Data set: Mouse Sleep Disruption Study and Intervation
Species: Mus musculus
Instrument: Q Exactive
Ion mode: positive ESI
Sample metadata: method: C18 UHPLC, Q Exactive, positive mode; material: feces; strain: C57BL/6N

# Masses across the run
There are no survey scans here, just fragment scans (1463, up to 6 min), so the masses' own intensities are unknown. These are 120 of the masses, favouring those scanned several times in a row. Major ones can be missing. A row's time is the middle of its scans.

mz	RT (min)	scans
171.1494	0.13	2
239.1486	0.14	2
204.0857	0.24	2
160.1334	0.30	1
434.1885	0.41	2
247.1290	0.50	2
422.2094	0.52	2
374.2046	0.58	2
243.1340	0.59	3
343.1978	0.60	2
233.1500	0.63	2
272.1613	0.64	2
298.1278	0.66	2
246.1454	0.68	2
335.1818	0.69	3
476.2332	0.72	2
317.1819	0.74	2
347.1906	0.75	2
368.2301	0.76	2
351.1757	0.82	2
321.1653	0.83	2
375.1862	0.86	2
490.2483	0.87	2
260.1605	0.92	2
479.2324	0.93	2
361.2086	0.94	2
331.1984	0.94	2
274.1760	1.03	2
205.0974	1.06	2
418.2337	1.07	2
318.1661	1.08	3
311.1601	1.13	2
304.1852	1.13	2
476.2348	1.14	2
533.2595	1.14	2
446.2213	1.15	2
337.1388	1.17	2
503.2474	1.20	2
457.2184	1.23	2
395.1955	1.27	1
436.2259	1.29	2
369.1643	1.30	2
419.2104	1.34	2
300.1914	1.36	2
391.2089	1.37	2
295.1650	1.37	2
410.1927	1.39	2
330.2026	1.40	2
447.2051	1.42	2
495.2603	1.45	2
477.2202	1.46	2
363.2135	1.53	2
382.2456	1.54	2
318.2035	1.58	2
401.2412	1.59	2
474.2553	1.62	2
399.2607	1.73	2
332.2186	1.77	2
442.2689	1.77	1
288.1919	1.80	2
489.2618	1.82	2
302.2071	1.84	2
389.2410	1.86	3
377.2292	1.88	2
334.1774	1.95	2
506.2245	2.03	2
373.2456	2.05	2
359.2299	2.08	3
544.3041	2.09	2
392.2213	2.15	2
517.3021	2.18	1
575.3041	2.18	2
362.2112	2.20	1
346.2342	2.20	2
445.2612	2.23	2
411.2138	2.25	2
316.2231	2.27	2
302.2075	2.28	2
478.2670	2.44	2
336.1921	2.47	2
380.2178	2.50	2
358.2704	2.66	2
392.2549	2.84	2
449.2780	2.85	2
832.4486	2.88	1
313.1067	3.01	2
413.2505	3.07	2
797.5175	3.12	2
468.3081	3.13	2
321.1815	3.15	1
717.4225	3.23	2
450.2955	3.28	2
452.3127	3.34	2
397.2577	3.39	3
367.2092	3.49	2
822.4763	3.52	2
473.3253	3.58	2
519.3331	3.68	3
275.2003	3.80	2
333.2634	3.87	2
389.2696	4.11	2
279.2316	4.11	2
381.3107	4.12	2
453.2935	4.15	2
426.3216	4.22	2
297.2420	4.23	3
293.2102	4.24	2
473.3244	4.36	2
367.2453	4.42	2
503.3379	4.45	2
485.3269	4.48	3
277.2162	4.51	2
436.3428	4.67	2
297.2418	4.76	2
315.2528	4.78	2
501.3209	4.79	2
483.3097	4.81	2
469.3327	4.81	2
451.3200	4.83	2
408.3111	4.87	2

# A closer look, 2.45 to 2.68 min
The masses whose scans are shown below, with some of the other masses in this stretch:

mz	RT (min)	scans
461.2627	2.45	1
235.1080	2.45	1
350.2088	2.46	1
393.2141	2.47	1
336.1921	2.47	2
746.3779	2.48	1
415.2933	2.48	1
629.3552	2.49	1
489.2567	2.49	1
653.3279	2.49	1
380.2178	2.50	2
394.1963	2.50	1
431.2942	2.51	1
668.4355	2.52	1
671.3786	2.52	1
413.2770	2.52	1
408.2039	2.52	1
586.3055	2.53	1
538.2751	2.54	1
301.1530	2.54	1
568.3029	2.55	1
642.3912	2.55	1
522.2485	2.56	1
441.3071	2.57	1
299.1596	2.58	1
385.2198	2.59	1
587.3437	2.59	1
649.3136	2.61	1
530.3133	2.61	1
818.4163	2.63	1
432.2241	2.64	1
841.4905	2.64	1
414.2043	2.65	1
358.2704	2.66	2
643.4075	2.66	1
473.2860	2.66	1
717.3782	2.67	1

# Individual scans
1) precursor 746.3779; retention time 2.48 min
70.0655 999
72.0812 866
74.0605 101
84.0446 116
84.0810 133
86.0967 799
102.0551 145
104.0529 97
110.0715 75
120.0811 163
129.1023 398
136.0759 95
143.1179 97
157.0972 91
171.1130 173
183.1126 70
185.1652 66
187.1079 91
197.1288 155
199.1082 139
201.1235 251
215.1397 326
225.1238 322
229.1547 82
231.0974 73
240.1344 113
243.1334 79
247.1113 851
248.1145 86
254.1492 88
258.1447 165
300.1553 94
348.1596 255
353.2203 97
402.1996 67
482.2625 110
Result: Ion formula probably C32H56N7O11S+. Confidence 0.52.
Peak assignments: m/z 70.0655 C4H8N+ | m/z 72.0812 C4H10N+ | m/z 74.0605 C3H8NO+ | m/z 84.0446 C4H6NO+ | m/z 84.0810 C5H10N+ | m/z 86.0967 C5H12N+ | m/z 102.0551 C4H8NO2+ | m/z 104.0529 C4H10NS+ | m/z 110.0715 C5H8N3+ | m/z 136.0759 C8H10NO+ | m/z 143.1179 C7H15N2O+ | m/z 157.0972 C7H13N2O2+ | m/z 171.1130 C8H15N2O2+ | m/z 183.1126 C9H15N2O2+ | m/z 185.1652 C10H21N2O+ | m/z 187.1079 C8H15N2O3+ | m/z 197.1288 C10H17N2O2+ | m/z 199.1082 C9H15N2O3+ | m/z 201.1235 C9H17N2O3+ | m/z 215.1397 C10H19N2O3+ | m/z 225.1238 C11H17N2O3+ | m/z 229.1547 C11H21N2O3+ | m/z 231.0974 C9H15N2O5+ | m/z 240.1344 C11H18N3O3+ | m/z 243.1334 C11H19N2O4+ | m/z 258.1447 C11H20N3O4+ | m/z 300.1553 C13H22N3O5+

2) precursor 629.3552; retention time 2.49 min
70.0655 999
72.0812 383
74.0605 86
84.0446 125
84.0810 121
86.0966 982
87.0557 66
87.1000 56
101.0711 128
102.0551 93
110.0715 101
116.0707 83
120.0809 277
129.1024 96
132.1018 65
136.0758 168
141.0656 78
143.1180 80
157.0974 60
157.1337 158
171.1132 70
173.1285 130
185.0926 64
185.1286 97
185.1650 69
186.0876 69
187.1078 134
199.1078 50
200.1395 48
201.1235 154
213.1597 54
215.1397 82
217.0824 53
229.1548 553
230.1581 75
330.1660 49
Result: Small ions: 157.0974 C7H13N2O2+, 141.0656 C6H9N2O2+, 116.0707 C5H10NO2+, 102.0551 C4H8NO2+, 101.0711 C4H9N2O+, 87.0557 C3H7N2O+, 86.0966 C5H12N+, 84.0810 C5H10N+, 84.0446 C4H6NO+, 74.0605 C3H8NO+, 72.0812 C4H10N+, 70.0655 C4H8N+. Possible markers: 86.0966 (leucine or isoleucine immonium), 70.0655 (proline immonium). Formula: undetermined. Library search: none.

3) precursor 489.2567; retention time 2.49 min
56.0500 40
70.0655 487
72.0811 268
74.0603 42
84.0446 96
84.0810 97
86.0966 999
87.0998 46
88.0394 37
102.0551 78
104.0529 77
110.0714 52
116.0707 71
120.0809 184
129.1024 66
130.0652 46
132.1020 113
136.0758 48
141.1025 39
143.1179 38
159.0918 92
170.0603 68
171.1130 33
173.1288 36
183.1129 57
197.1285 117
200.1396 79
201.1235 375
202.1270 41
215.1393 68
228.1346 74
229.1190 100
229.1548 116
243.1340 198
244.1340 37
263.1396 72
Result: Ion formula C21H37N4O9+; adduct and structure open. This scan alone may not settle the call. Confidence 0.94.
Peak assignments: m/z 56.0500 C3H6N+ | m/z 70.0655 C4H8N+ | m/z 72.0811 C4H10N+ | m/z 74.0603 C3H8NO+ | m/z 84.0446 C4H6NO+ | m/z 84.0810 C5H10N+ | m/z 86.0966 C5H12N+ | m/z 102.0551 C4H8NO2+ | m/z 110.0714 C5H8N3+ | m/z 116.0707 C5H10NO2+ | m/z 130.0652 C9H8N+ | m/z 132.1020 C6H14NO2+ | m/z 136.0758 C8H10NO+ | m/z 159.0918 C10H11N2+ | m/z 170.0603 C11H8NO+ | m/z 183.1129 C9H15N2O2+ | m/z 197.1285 C10H17N2O2+ | m/z 200.1396 C9H18N3O2+ | m/z 201.1235 C9H17N2O3+ | m/z 215.1393 C10H19N2O3+ | m/z 228.1346 C10H18N3O3+ | m/z 229.1190 C10H17N2O4+ | m/z 229.1548 C11H21N2O3+ | m/z 243.1340 C11H19N2O4+ | m/z 263.1396 C14H19N2O3+

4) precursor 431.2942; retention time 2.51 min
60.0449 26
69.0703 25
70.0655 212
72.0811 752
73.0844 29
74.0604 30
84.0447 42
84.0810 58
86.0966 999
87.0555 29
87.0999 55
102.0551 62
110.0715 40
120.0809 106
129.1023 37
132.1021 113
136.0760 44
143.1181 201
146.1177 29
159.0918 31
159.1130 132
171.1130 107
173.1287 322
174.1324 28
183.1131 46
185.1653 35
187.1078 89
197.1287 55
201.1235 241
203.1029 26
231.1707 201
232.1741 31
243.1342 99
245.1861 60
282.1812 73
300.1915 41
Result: Small ions: 102.0551 C4H8NO2+, 86.0966 C5H12N+, 84.0810 C5H10N+, 72.0811 C4H10N+, 70.0655 C4H8N+. Possible markers: 86.0966 (leucine or isoleucine immonium), 70.0655 (proline immonium). Ranked ion formulas (unconfirmed): C22H43N2O4S+ 0.27. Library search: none.

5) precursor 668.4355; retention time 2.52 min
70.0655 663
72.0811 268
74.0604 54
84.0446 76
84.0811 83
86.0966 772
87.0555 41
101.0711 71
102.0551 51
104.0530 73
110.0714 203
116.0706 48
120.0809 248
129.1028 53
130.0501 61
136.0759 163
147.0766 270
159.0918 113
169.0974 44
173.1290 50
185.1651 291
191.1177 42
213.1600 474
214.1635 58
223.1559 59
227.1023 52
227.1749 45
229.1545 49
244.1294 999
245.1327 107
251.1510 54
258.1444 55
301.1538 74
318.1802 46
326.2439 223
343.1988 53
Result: Ion formula probably C32H58N7O8+. Confidence 0.80.
Peak assignments: m/z 70.0655 C4H8N+ | m/z 72.0811 C4H10N+ | m/z 74.0604 C3H8NO+ | m/z 84.0446 C4H6NO+ | m/z 84.0811 C5H10N+ | m/z 86.0966 C5H12N+ | m/z 87.0555 C3H7N2O+ | m/z 101.0711 C4H9N2O+ | m/z 102.0551 C4H8NO2+ | m/z 110.0714 C5H8N3+ | m/z 116.0706 C5H10NO2+ | m/z 130.0501 C5H8NO3+ | m/z 136.0759 C8H10NO+ | m/z 147.0766 C5H11N2O3+ | m/z 159.0918 C10H11N2+ | m/z 169.0974 C8H13N2O2+ | m/z 173.1290 C8H17N2O2+ | m/z 185.1651 C10H21N2O+ | m/z 191.1177 C11H15N2O+ | m/z 213.1600 C11H21N2O2+ | m/z 223.1559 C11H19N4O+ | m/z 227.1023 C10H15N2O4+ | m/z 227.1749 C12H23N2O2+ | m/z 229.1545 C11H21N2O3+ | m/z 251.1510 C12H19N4O2+ | m/z 258.1444 C11H20N3O4+ | m/z 326.2439 C17H32N3O3+ | m/z 343.1988 C15H27N4O5+

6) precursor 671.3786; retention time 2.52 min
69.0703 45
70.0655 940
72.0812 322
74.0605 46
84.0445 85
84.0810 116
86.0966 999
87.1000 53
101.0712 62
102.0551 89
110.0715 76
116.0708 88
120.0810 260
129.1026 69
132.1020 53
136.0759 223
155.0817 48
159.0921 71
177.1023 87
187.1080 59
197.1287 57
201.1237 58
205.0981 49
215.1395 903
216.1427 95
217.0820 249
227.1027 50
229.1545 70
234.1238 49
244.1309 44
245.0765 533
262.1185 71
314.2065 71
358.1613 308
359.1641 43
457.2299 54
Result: Ion formula probably C34H51N6O8+. Another ion of the same compound would help confirm this. Confidence 0.54.
Peak assignments: m/z 69.0703 C5H9+ | m/z 70.0655 C4H8N+ | m/z 72.0812 C4H10N+ | m/z 74.0605 C3H8NO+ | m/z 84.0445 C4H6NO+ | m/z 84.0810 C5H10N+ | m/z 86.0966 C5H12N+ | m/z 101.0712 C4H9N2O+ | m/z 102.0551 C4H8NO2+ | m/z 110.0715 C5H8N3+ | m/z 116.0708 C5H10NO2+ | m/z 132.1020 C6H14NO2+ | m/z 136.0759 C8H10NO+ | m/z 155.0817 C7H11N2O2+ | m/z 159.0921 C10H11N2+ | m/z 177.1023 C10H13N2O+ | m/z 187.1080 C8H15N2O3+ | m/z 197.1287 C10H17N2O2+ | m/z 201.1237 C9H17N2O3+ | m/z 205.0981 C11H13N2O2+ | m/z 215.1395 C10H19N2O3+ | m/z 217.0820 C8H13N2O5+ | m/z 227.1027 C10H15N2O4+ | m/z 229.1545 C11H21N2O3+ | m/z 234.1238 C12H16N3O2+ | m/z 245.0765 C9H13N2O6+ | m/z 262.1185 C13H16N3O3+ | m/z 457.2299 C20H33N4O8+

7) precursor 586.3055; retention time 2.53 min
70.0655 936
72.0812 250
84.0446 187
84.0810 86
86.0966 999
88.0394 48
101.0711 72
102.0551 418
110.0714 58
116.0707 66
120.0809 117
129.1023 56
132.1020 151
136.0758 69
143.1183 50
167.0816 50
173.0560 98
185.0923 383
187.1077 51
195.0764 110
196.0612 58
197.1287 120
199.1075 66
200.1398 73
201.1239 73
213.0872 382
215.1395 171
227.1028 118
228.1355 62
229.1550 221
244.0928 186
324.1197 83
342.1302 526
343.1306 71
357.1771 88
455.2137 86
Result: [M+H]+ of C26H43N5O10; a weak lead is CCC(C)C(NC(=O)C(CC(=O)O)NC(=O)C(NC(=O)C1CCCN1C(=O)C(N)CCC(=O)O)C(C)CC)C(=O)O or something close to it. Confidence 0.52.
Peak assignments: m/z 70.0655 C4H8N+ | m/z 72.0812 C4H10N+ | m/z 84.0446 C4H6NO+ | m/z 84.0810 C5H10N+ | m/z 86.0966 C5H12N+ | m/z 88.0394 C3H6NO2+ | m/z 101.0711 C4H9N2O+ | m/z 102.0551 C4H8NO2+ | m/z 110.0714 C5H8N3+ | m/z 116.0707 C5H10NO2+ | m/z 132.1020 C6H14NO2+ | m/z 136.0758 C8H10NO+ | m/z 143.1183 C7H15N2O+ | m/z 167.0816 C8H11N2O2+ | m/z 173.0560 C6H9N2O4+ | m/z 185.0923 C8H13N2O3+ | m/z 187.1077 C8H15N2O3+ | m/z 195.0764 C9H11N2O3+ | m/z 197.1287 C10H17N2O2+ | m/z 199.1075 C9H15N2O3+ | m/z 200.1398 C9H18N3O2+ | m/z 201.1239 C9H17N2O3+ | m/z 213.0872 C9H13N2O4+ | m/z 215.1395 C10H19N2O3+ | m/z 227.1028 C10H15N2O4+ | m/z 228.1355 C10H18N3O3+ | m/z 229.1550 C11H21N2O3+ | m/z 244.0928 C9H14N3O5+ | m/z 324.1197 C14H18N3O6+ | m/z 342.1302 C14H20N3O7+ | m/z 455.2137 C20H31N4O8+

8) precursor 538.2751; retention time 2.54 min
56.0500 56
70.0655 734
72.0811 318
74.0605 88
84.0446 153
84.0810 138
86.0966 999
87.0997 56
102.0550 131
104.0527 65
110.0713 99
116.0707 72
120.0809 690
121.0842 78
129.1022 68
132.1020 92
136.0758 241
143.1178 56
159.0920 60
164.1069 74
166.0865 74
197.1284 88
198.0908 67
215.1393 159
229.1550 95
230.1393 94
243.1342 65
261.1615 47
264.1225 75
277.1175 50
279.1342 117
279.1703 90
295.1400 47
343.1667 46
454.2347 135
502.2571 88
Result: Small ions: 159.0920 C10H11N2+, 116.0707 C5H10NO2+, 110.0713 C5H8N3+, 102.0550 C4H8NO2+, 86.0966 C5H12N+, 84.0810 C5H10N+, 84.0446 C4H6NO+, 74.0605 C3H8NO+, 72.0811 C4H10N+, 70.0655 C4H8N+, 56.0500 C3H6N+. Possible markers: 86.0966 (leucine or isoleucine immonium), 84.0446 (glutamate or glutamine fragment), 70.0655 (proline immonium). Ranked ion formulas (unconfirmed): C26H40N3O9+ 0.12. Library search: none.

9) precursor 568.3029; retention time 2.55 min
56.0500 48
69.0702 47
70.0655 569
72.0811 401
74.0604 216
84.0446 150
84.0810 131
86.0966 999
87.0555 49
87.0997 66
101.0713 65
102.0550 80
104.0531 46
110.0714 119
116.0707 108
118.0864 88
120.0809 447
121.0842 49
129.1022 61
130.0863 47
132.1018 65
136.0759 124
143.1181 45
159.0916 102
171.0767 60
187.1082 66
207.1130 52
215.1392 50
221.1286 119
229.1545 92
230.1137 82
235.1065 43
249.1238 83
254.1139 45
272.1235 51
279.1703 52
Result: Small ions: 171.0767 C7H11N2O3+, 159.0916 C10H11N2+, 118.0864 C5H12NO2+, 116.0707 C5H10NO2+, 102.0550 C4H8NO2+, 101.0713 C4H9N2O+, 86.0966 C5H12N+, 84.0810 C5H10N+, 84.0446 C4H6NO+, 74.0604 C3H8NO+, 72.0811 C4H10N+, 70.0655 C4H8N+. Possible markers: 86.0966 (leucine or isoleucine immonium), 84.0446 (glutamate or glutamine fragment), 70.0655 (proline immonium). Formula: undetermined. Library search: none.

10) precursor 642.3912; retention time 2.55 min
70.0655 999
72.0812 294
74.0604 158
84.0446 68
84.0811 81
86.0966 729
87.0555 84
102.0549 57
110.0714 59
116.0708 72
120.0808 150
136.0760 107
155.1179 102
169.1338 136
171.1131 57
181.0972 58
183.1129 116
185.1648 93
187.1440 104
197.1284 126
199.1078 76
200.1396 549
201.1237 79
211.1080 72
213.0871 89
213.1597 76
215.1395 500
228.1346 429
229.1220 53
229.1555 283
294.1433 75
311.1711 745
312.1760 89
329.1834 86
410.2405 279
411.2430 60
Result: Small ions: 136.0760 C8H10NO+, 116.0708 C5H10NO2+, 110.0714 C5H8N3+, 102.0549 C4H8NO2+, 87.0555 C3H7N2O+, 86.0966 C5H12N+, 84.0811 C5H10N+, 84.0446 C4H6NO+, 74.0604 C3H8NO+, 72.0812 C4H10N+, 70.0655 C4H8N+. Possible markers: 86.0966 (leucine or isoleucine immonium), 70.0655 (proline immonium). Formula: undetermined. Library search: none.

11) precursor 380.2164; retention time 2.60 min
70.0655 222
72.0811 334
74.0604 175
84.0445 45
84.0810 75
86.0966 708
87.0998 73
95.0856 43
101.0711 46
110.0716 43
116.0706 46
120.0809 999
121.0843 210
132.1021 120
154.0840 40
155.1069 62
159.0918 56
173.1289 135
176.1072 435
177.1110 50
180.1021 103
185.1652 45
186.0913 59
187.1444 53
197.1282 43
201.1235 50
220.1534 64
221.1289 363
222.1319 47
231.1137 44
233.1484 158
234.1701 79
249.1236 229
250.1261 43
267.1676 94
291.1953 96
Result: [M+H]+ of C19H29N3O5; a weak lead is Leu-Thr-Phe, CC(C)CC(N)C(=O)NC(C(=O)NC(Cc1ccccc1)C(=O)O)C(C)O or something close to it. Confidence 0.52.
Peak assignments: m/z 70.0655 C4H8N+ | m/z 72.0811 C4H10N+ | m/z 74.0604 C3H8NO+ | m/z 84.0445 C4H6NO+ | m/z 84.0810 C5H10N+ | m/z 86.0966 C5H12N+ | m/z 95.0856 C7H11+ | m/z 101.0711 C4H9N2O+ | m/z 110.0716 C5H8N3+ | m/z 116.0706 C5H10NO2+ | m/z 132.1021 C6H14NO2+ | m/z 155.1069 C9H15O2+ | m/z 159.0918 C10H11N2+ | m/z 173.1289 C8H17N2O2+ | m/z 176.1072 C11H14NO+ | m/z 180.1021 C10H14NO2+ | m/z 185.1652 C10H21N2O+ | m/z 186.0913 C12H12NO+ | m/z 187.1444 C9H19N2O2+ | m/z 197.1282 C10H17N2O2+ | m/z 201.1235 C9H17N2O3+ | m/z 220.1534 C10H22NO4+ | m/z 221.1289 C12H17N2O2+ | m/z 231.1137 C13H15N2O2+ | m/z 234.1701 C11H24NO4+ | m/z 249.1236 C13H17N2O3+ | m/z 291.1953 C18H27O3+

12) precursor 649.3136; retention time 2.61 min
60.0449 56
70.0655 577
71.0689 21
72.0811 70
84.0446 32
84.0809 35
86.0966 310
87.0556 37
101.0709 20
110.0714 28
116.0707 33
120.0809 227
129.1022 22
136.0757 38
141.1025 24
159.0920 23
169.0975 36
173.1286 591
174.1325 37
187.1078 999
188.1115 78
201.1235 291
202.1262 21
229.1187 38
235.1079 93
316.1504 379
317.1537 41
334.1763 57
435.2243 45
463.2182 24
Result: Small ions: 86.0966 C5H12N+, 72.0811 C4H10N+, 70.0655 C4H8N+, 60.0449 C2H6NO+. Possible markers: 86.0966 (leucine or isoleucine immonium), 70.0655 (proline immonium). Formula: undetermined. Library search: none.

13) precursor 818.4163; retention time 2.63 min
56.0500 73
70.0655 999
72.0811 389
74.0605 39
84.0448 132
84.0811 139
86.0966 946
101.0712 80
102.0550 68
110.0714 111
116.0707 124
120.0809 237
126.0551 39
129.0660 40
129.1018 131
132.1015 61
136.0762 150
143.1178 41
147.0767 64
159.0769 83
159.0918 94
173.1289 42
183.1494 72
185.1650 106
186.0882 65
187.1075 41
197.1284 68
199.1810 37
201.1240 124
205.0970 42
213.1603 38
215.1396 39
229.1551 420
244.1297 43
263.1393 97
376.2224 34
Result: Small ions: 159.0918 C10H11N2+, 147.0767 C5H11N2O3+, 136.0762 C8H10NO+, 116.0707 C5H10NO2+, 110.0714 C5H8N3+, 102.0550 C4H8NO2+, 101.0712 C4H9N2O+, 86.0966 C5H12N+, 84.0811 C5H10N+, 84.0448 C4H6NO+, 72.0811 C4H10N+, 70.0655 C4H8N+, 56.0500 C3H6N+. Possible markers: 136.0762 (tyrosine immonium), 86.0966 (leucine or isoleucine immonium), 70.0655 (proline immonium). Formula: undetermined. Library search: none.

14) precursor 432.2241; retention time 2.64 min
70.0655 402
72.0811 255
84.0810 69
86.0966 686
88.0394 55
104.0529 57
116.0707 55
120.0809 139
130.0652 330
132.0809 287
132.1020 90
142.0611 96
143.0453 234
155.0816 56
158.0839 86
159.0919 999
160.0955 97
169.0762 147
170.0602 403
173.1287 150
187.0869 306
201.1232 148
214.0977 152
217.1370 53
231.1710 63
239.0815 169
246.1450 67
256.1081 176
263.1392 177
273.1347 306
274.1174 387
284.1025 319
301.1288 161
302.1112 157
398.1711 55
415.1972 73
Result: [M+H]+ of C21H29N5O5; a weak lead is CCC(C)C(NC(=O)C(CC(N)=O)NC(=O)C(N)Cc1c[nH]c2ccccc12)C(=O)O or something close to it. Confidence 0.51. Likely class: Polypeptides.
Peak assignments: m/z 70.0655 C4H8N+ | m/z 72.0811 C4H10N+ | m/z 84.0810 C5H10N+ | m/z 86.0966 C5H12N+ | m/z 88.0394 C3H6NO2+ | m/z 116.0707 C5H10NO2+ | m/z 130.0652 C9H8N+ | m/z 132.0809 C9H10N+ | m/z 132.1020 C6H14NO2+ | m/z 142.0611 C5H8N3O2+ | m/z 143.0453 C5H7N2O3+ | m/z 155.0816 C7H11N2O2+ | m/z 159.0919 C10H11N2+ | m/z 169.0762 C11H9N2+ | m/z 170.0602 C11H8NO+ | m/z 173.1287 C8H17N2O2+ | m/z 187.0869 C11H11N2O+ | m/z 201.1232 C9H17N2O3+ | m/z 214.0977 C12H12N3O+ | m/z 231.1710 C11H23N2O3+ | m/z 239.0815 C14H11N2O2+ | m/z 246.1450 C10H20N3O4+ | m/z 256.1081 C14H14N3O2+ | m/z 263.1392 C14H19N2O3+ | m/z 273.1347 C14H17N4O2+ | m/z 274.1174 C14H16N3O3+ | m/z 284.1025 C15H14N3O3+ | m/z 301.1288 C15H17N4O3+ | m/z 415.1972 C21H27N4O5+

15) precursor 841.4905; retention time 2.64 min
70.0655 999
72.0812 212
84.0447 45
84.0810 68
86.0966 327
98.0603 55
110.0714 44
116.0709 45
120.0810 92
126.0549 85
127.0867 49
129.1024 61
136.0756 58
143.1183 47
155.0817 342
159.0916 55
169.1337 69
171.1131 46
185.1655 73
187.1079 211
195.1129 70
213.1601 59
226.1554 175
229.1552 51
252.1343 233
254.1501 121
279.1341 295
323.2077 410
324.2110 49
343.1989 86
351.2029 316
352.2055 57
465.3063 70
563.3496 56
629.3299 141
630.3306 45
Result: Small ions: 159.0916 C10H11N2+, 98.0603 C5H8NO+, 86.0966 C5H12N+, 84.0810 C5H10N+, 72.0812 C4H10N+, 70.0655 C4H8N+. Possible markers: 86.0966 (leucine or isoleucine immonium), 70.0655 (proline immonium). Formula: undetermined. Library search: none.

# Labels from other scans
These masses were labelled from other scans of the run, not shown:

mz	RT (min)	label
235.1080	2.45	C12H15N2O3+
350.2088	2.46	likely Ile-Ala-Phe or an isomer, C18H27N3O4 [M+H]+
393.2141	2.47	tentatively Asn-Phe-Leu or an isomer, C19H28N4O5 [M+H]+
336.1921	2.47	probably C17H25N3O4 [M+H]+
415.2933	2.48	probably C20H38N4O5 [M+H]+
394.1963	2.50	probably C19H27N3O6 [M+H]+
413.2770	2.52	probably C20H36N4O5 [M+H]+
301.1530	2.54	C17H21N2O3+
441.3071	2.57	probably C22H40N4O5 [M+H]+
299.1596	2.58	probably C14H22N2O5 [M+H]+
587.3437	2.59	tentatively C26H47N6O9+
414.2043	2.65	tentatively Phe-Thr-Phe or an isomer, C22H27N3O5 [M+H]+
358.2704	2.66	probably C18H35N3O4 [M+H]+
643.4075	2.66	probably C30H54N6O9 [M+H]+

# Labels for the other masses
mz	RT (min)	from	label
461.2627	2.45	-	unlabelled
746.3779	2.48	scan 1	tentatively C32H56N7O11S+
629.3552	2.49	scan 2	unlabelled
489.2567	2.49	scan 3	probably C21H37N4O9+
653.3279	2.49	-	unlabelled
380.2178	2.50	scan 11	tentatively Leu-Thr-Phe or an isomer, C19H29N3O5 [M+H]+
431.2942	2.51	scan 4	unlabelled
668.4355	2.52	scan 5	tentatively C32H58N7O8+
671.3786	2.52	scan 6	tentatively C34H51N6O8+
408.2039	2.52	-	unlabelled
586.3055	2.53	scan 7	tentatively CCC(C)C(NC(=O)C(CC(=O)O)NC(=O)C(NC(=O)C1CCCN1C(=O)C(N)CCC(=O)O)C(C)CC)C(=O)O or an isomer, C26H43N5O10 [M+H]+
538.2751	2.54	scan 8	unlabelled
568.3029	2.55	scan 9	unlabelled
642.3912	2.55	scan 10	unlabelled
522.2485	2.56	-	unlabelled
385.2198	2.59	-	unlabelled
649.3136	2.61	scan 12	unlabelled
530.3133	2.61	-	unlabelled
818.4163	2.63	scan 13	unlabelled
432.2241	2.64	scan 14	tentatively CCC(C)C(NC(=O)C(CC(N)=O)NC(=O)C(N)Cc1c[nH]c2ccccc12)C(=O)O or an isomer, C21H29N5O5 [M+H]+
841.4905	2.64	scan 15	unlabelled
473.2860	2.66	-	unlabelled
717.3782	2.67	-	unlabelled